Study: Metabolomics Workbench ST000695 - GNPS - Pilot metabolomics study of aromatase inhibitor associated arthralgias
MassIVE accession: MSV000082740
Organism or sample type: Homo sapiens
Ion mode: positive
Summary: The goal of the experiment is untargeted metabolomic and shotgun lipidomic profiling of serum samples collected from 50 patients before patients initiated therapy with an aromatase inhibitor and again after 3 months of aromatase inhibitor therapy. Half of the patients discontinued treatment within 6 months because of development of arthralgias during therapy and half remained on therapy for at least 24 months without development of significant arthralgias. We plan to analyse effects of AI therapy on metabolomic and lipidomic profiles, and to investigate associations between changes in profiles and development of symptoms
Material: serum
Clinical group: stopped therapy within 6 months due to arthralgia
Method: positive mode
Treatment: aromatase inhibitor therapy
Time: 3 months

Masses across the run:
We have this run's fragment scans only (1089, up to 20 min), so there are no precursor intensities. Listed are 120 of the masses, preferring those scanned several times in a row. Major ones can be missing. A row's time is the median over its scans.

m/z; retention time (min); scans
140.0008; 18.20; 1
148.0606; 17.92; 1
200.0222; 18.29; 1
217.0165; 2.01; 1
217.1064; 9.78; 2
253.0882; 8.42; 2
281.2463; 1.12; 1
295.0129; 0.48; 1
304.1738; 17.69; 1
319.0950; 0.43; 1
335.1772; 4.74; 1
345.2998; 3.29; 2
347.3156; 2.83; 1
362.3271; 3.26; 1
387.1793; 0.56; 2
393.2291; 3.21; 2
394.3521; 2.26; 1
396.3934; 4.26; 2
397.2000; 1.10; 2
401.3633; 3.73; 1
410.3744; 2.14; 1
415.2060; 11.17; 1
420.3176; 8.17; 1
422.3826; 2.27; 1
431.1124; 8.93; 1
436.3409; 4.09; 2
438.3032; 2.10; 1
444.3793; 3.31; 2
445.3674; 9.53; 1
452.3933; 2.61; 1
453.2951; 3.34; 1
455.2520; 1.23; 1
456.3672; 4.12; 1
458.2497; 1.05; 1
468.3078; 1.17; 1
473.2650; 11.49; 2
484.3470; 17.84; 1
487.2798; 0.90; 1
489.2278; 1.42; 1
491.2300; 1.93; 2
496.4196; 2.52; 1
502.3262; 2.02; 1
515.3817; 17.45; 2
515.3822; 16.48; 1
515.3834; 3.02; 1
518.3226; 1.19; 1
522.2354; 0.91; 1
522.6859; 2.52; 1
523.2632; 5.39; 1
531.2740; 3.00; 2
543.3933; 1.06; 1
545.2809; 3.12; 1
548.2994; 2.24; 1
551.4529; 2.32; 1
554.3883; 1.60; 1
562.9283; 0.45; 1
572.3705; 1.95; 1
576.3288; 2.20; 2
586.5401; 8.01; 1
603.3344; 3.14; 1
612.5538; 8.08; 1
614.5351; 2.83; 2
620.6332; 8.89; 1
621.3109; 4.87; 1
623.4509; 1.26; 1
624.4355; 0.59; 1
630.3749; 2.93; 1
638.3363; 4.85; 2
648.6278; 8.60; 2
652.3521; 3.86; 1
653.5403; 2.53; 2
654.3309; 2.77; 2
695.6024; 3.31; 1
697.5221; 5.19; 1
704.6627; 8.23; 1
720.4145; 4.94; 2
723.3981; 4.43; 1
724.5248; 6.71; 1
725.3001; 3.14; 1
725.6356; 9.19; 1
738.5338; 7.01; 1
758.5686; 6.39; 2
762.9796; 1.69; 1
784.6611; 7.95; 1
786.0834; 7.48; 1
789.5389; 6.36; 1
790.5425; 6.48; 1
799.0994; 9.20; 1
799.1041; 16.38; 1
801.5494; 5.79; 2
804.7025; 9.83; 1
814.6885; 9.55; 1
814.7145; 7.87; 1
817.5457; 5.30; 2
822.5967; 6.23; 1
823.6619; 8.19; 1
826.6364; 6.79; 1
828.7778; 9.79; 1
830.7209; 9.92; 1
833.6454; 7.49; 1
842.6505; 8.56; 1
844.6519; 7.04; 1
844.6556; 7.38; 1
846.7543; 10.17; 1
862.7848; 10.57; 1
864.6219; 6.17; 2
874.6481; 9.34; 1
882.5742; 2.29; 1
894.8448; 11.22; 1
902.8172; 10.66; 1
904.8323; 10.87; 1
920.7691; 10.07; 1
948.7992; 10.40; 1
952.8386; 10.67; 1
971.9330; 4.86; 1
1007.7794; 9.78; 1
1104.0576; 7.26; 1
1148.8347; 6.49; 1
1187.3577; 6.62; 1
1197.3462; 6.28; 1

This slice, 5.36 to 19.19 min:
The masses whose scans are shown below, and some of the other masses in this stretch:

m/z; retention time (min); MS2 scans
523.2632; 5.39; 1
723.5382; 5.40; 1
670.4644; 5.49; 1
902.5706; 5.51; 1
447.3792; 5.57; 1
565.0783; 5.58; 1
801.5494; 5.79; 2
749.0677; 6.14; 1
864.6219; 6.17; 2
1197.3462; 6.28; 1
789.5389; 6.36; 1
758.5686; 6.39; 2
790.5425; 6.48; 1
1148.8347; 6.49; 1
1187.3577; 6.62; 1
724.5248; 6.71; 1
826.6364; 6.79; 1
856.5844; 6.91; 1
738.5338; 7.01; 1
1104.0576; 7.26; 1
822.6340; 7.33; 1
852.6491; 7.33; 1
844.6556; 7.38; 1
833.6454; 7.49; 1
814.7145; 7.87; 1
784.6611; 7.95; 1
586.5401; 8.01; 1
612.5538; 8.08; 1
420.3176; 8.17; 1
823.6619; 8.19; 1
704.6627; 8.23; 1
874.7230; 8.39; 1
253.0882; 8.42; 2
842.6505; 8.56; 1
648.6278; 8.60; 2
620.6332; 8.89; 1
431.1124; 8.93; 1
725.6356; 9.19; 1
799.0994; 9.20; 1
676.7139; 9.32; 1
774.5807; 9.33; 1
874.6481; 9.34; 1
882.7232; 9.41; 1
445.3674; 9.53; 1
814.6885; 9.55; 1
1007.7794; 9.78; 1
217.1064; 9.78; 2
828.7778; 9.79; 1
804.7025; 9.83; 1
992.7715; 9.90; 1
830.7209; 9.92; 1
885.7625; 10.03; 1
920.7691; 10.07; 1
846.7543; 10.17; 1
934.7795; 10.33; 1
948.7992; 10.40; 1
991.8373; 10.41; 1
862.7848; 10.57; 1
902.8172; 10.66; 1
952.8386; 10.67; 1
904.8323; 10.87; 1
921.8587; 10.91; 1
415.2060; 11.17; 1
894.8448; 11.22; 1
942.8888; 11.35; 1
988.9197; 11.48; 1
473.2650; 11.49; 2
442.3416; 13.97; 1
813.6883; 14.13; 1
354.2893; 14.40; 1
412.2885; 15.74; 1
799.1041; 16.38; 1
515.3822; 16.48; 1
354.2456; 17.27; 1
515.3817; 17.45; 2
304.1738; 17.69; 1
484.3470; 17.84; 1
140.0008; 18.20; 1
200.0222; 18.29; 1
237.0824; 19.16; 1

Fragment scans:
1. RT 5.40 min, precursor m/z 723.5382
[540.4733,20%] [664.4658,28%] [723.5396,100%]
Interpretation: Neutral losses: C3H9N to 664.4658. A weak lead: SM 34:2;O2, C39H77N2O6P, [M+Na]+.

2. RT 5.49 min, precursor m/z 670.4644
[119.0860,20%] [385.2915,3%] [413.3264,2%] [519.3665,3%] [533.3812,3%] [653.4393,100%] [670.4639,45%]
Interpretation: Neutral losses: NH3 to 653.4393. Peaks explained: 653.4393 C40H61O7+, 119.0860 C9H11+. C40H64NO7+; most likely C40H60O7 as [M+NH4]+. No structure assigned.

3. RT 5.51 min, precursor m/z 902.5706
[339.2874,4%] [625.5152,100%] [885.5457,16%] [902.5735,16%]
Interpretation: Neutral losses: NH3 to 885.5457. Fragments: 885.5457 C47H82O13P+, 339.2874 C21H39O3+. C47H85NO13P+; most likely C47H81O13P as [M+NH4]+. No structure assigned. Class: Glycerophospholipids.

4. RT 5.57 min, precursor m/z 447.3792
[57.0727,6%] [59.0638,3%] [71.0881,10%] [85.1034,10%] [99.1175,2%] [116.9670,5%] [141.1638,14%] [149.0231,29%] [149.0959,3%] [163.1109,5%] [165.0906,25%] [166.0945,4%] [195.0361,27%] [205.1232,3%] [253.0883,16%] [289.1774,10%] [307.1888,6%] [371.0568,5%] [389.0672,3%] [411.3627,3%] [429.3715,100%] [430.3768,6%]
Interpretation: Neutral losses: H2O to 429.3715. Assigned ions: 429.3715 C29H49O2+, 165.0906 C10H13O2+. Tentatively Tocopherylquinone, CC1=C(C)C(=O)C(CCC(C)(O)CCCC(C)CCCC(C)CCCC(C)C)=C(C)C1=O or a related isomer (C29H50O3, [M+H]+). Class: Prenol lipids.
Chance of each structure for C29H50O3 [M+H]+:
Tocopherylquinone, CC1=C(C)C(=O)C(CCC(C)(O)CCCC(C)CCCC(C)CCCC(C)C)=C(C)C1=O, p=0.34
Cc1c(C)c2c(c(C)c1O)CCC(C)(CCCC(C)CCCC(C)CCCC(C)(C)O)O2, p=0.21
Cc1c(O)c(C)c2c(c1CO)OC(C)(CCCC(C)CCCC(C)CCCC(C)C)CC2, p=0.09
Cc1c(C)c2c(c(C)c1O)CCC(C)(CCCC(C)CC(O)CC(C)CCCC(C)C)O2, p=0.08
13-hydroxy-alpha-tocopherol, Cc1c(C)c2c(c(C)c1O)CCC(C)(CCCC(C)CCCC(C)CCCC(C)CO)O2, p=0.04
not listed, p=0.24

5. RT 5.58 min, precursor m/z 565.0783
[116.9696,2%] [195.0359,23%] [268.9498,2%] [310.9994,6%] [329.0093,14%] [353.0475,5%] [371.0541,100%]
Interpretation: Formula candidates: C30H18N2O8P+, score 0.62. Top candidate: [M+H]+ of C30H17N2O8P. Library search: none.

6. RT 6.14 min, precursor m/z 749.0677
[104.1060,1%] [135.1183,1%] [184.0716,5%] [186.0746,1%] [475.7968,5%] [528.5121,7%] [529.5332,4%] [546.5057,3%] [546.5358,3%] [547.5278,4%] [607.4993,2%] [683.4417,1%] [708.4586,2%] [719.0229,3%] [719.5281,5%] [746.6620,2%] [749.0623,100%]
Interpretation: Low-mass fragments fit 135.1183 C10H15+, 104.1060 C5H14NO+. Formula: undetermined. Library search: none.

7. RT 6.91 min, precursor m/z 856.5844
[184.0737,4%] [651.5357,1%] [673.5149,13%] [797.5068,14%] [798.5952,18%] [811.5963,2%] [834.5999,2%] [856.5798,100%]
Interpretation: Composition C48H84NNaO8P+; not identified further. Class: Glycerophospholipids.

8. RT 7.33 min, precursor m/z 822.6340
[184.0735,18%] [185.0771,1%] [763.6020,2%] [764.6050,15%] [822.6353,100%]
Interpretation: Probably PC O-40:5, C48H88NO7P, as [M+H]+.

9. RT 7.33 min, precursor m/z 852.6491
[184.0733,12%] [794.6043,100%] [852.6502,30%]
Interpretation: Tentative composition C49H91NO8P+.

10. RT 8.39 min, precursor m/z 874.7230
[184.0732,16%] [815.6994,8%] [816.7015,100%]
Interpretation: C50H101NO8P+; most likely C50H100NO8P as [M+H]+. No structure assigned. Class: Glycerophospholipids.

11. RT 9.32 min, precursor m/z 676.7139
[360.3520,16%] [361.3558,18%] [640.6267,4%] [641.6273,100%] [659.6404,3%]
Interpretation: Likely inorganic or metal-containing ion.

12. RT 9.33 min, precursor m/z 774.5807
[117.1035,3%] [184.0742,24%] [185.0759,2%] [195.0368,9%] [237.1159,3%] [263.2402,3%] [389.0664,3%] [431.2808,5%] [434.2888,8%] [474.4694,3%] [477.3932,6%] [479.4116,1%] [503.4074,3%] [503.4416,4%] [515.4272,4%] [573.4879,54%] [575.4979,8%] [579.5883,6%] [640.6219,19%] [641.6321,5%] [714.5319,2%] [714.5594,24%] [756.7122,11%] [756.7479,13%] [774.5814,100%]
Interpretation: Neutral losses: C2H4O2 to 714.5594. Low-mass fragments fit 117.1035 C5H13N2O+. Formula: undetermined. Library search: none.

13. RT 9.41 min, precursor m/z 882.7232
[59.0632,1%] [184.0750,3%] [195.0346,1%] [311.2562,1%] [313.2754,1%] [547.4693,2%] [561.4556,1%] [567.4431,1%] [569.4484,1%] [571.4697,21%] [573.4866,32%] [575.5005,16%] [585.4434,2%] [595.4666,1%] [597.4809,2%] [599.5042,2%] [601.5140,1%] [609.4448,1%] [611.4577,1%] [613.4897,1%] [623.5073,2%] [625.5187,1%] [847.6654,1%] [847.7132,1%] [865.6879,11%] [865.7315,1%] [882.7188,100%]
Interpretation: Fragments: 865.6879 C55H93O7+, 599.5042 C39H67O4+, 575.5005 C37H67O4+, 573.4866 C37H65O4+, 571.4697 C37H63O4+, 184.0750 C12H10NO+. C55H96NO7+; most likely C55H92O7 as [M+NH4]+. No structure assigned. Class: Glycerolipids.

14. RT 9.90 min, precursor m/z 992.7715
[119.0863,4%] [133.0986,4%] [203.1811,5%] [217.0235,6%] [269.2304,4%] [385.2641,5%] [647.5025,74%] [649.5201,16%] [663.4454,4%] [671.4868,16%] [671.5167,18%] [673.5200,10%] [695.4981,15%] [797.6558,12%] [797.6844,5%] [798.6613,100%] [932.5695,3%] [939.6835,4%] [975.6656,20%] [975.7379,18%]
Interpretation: Tentative composition C65H102NO6+. A better scan would help confirm this.

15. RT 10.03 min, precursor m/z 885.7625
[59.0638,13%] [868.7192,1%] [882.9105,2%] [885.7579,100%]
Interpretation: Tentative composition C55H101N2O6+. Another ion of the same compound would help confirm this.

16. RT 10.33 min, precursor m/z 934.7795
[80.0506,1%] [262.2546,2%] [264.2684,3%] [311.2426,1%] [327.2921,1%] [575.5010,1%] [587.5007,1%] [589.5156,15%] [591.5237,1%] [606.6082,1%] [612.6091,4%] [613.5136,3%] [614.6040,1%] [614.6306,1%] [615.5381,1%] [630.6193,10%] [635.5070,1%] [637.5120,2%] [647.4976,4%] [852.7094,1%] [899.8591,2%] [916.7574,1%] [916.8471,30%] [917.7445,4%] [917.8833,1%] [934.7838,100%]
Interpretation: Tentative composition C60H104NO6+. A better scan would help confirm this.

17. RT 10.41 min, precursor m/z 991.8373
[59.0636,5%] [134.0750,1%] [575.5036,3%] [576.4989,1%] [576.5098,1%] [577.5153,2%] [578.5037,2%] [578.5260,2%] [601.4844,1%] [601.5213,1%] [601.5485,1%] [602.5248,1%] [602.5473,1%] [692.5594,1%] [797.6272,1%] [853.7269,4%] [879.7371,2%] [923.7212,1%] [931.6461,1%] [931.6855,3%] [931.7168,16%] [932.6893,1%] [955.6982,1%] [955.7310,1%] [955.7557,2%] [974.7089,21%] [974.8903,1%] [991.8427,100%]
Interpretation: Tentative composition C63H111N2O6+. Another ion of the same compound would help confirm this.

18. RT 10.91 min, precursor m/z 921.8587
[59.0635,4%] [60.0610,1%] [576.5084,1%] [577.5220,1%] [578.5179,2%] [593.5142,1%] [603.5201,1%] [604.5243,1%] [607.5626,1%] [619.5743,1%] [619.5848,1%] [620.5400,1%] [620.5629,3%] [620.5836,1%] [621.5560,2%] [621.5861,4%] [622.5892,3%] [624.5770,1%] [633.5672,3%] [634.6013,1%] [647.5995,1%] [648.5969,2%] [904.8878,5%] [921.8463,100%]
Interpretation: Composition C57H113N2O6+; not identified further. Another ion of the same compound would help confirm this.

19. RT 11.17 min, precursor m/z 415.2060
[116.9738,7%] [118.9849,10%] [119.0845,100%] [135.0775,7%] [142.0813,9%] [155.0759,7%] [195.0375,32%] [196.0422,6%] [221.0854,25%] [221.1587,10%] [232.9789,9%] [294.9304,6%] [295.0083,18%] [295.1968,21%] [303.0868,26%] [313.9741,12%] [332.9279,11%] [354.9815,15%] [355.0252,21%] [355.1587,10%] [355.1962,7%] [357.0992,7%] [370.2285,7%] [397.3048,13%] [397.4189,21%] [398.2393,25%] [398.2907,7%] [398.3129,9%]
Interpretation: Tentative composition C22H32NaO6+. A better scan would help confirm this.

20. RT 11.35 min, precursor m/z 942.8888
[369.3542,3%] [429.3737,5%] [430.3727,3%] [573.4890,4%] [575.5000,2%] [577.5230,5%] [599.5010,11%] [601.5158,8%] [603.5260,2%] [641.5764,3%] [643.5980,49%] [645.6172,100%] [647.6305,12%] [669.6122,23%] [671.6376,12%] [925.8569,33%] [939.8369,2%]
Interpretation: Assigned product ions: 645.6172 C43H81O3+, 643.5980 C43H79O3+. Tentative composition C61H116NO5+.

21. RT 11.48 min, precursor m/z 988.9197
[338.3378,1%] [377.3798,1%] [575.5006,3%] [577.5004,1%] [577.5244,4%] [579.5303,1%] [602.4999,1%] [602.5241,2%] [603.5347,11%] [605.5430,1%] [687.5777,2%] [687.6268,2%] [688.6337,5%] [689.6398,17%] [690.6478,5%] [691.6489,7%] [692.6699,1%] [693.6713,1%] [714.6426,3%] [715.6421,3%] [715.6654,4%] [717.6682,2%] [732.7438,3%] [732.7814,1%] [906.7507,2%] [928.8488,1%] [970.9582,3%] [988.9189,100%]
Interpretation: Tentative composition C63H122NO6+. Class: Glycerolipids. A better scan would help confirm this.

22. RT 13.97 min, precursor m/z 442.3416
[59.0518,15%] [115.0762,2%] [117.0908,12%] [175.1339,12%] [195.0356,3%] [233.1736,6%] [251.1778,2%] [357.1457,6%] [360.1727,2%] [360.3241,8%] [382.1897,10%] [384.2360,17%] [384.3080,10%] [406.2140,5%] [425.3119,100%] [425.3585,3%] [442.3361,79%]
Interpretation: Formula: undetermined. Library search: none.

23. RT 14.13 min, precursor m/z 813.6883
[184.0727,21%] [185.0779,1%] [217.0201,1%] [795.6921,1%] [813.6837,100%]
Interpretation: C47H94N2O6P+; most likely C47H93N2O6P as [M+H]+. No structure assigned. Class: Sphingolipids.

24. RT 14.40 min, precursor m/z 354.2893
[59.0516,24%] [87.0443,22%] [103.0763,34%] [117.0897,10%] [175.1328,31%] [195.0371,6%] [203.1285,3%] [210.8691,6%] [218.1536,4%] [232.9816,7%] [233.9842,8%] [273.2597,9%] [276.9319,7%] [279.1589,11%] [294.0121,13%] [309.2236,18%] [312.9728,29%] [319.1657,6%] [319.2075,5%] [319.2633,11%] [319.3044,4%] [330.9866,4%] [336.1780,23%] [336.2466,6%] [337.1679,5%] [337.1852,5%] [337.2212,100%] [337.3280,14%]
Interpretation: Low-mass fragments fit 103.0763 C5H11O2+, 87.0443 C4H7O2+. Formula: undetermined. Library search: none.

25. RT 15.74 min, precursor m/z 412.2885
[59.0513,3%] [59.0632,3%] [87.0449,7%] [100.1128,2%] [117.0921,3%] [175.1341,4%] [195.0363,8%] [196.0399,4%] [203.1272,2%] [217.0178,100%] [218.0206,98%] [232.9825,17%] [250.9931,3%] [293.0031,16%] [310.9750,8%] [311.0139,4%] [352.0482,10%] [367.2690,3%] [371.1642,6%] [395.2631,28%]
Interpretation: Neutral losses: NH3 to 395.2631. Low-mass fragments fit 87.0449 C4H7O2+. Formula candidates: C23H42NO3S+, score 0.18. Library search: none.

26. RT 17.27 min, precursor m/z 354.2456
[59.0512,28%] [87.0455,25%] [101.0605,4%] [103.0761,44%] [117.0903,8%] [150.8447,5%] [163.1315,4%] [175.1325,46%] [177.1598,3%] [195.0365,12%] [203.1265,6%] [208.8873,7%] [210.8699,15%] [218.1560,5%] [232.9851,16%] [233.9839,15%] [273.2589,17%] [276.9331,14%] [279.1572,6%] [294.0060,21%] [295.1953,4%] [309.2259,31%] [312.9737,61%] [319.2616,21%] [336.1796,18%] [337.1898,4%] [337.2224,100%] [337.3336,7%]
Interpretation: Neutral losses: CH3NO to 309.2259. Tentative composition C16H36NO7+. The call may need more than this one scan.

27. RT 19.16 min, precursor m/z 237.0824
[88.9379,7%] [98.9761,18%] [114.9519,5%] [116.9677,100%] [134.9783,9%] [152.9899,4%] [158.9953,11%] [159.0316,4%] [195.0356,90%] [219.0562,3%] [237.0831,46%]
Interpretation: Likely inorganic or metal-containing ion.

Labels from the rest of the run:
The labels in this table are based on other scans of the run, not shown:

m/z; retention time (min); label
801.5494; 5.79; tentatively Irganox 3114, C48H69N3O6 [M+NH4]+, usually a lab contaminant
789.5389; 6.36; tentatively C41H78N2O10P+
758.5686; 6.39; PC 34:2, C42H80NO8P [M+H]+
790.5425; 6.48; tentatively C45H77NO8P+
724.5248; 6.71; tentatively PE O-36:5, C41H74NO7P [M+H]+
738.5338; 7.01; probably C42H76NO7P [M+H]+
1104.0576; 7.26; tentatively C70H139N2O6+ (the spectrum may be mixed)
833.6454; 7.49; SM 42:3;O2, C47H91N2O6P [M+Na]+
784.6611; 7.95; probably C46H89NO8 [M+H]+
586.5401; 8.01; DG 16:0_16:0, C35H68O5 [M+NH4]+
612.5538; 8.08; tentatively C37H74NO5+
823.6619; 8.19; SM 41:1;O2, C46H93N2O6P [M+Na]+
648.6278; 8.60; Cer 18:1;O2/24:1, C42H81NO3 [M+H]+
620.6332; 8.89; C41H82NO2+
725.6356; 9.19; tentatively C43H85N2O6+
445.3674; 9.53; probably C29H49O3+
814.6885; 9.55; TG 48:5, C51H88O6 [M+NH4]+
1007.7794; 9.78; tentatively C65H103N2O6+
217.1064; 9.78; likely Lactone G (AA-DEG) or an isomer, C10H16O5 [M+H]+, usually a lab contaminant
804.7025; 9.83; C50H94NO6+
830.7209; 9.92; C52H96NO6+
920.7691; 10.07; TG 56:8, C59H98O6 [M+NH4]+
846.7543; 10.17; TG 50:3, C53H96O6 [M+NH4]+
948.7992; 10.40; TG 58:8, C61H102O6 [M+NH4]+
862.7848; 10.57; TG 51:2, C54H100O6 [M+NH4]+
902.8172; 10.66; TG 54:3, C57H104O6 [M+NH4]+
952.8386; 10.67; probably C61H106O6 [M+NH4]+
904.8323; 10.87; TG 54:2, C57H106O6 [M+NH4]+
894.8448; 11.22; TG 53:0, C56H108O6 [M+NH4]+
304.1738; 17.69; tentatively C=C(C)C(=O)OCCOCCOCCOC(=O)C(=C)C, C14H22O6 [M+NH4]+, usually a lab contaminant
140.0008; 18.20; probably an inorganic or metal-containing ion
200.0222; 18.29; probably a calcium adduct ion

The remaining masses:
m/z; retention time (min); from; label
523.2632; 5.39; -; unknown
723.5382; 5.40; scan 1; tentatively SM 34:2;O2, C39H77N2O6P [M+Na]+
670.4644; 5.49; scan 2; probably C40H60O7 [M+NH4]+
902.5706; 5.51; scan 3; probably C47H81O13P [M+NH4]+
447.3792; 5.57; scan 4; tentatively Tocopherylquinone or an isomer, C29H50O3 [M+H]+
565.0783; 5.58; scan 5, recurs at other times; unknown (perhaps background, or a peak's tail)
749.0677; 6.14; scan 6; unknown
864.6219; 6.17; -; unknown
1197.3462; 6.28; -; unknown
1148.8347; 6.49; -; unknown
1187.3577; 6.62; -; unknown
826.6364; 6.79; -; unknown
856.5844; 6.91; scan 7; C48H84NNaO8P+
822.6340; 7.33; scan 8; likely PC O-40:5, C48H88NO7P [M+H]+
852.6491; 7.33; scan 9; tentatively C49H91NO8P+
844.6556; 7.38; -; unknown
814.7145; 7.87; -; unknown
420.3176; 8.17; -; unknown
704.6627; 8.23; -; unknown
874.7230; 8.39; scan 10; probably C50H100NO8P [M+H]+
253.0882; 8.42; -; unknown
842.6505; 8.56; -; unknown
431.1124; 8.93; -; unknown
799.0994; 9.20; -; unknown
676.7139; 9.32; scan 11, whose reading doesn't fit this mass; unknown
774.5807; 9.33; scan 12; unknown
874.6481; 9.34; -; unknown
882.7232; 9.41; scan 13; probably C55H92O7 [M+NH4]+
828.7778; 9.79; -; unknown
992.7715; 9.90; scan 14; tentatively C65H102NO6+
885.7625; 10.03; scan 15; tentatively C55H101N2O6+
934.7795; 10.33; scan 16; tentatively C60H104NO6+
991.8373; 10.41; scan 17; tentatively C63H111N2O6+
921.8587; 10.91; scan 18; probably C57H113N2O6+
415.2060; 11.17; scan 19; tentatively C22H32NaO6+
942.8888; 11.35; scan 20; tentatively C61H116NO5+
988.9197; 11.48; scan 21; tentatively C63H122NO6+
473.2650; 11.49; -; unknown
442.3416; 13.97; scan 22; unknown
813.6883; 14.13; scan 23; probably C47H93N2O6P [M+H]+
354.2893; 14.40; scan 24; unknown
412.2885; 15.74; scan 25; unknown
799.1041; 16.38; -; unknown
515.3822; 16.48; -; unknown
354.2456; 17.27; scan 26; tentatively C16H36NO7+
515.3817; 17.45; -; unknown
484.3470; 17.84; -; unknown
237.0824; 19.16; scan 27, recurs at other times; probably an inorganic or metal-containing ion (perhaps background, or a peak's tail)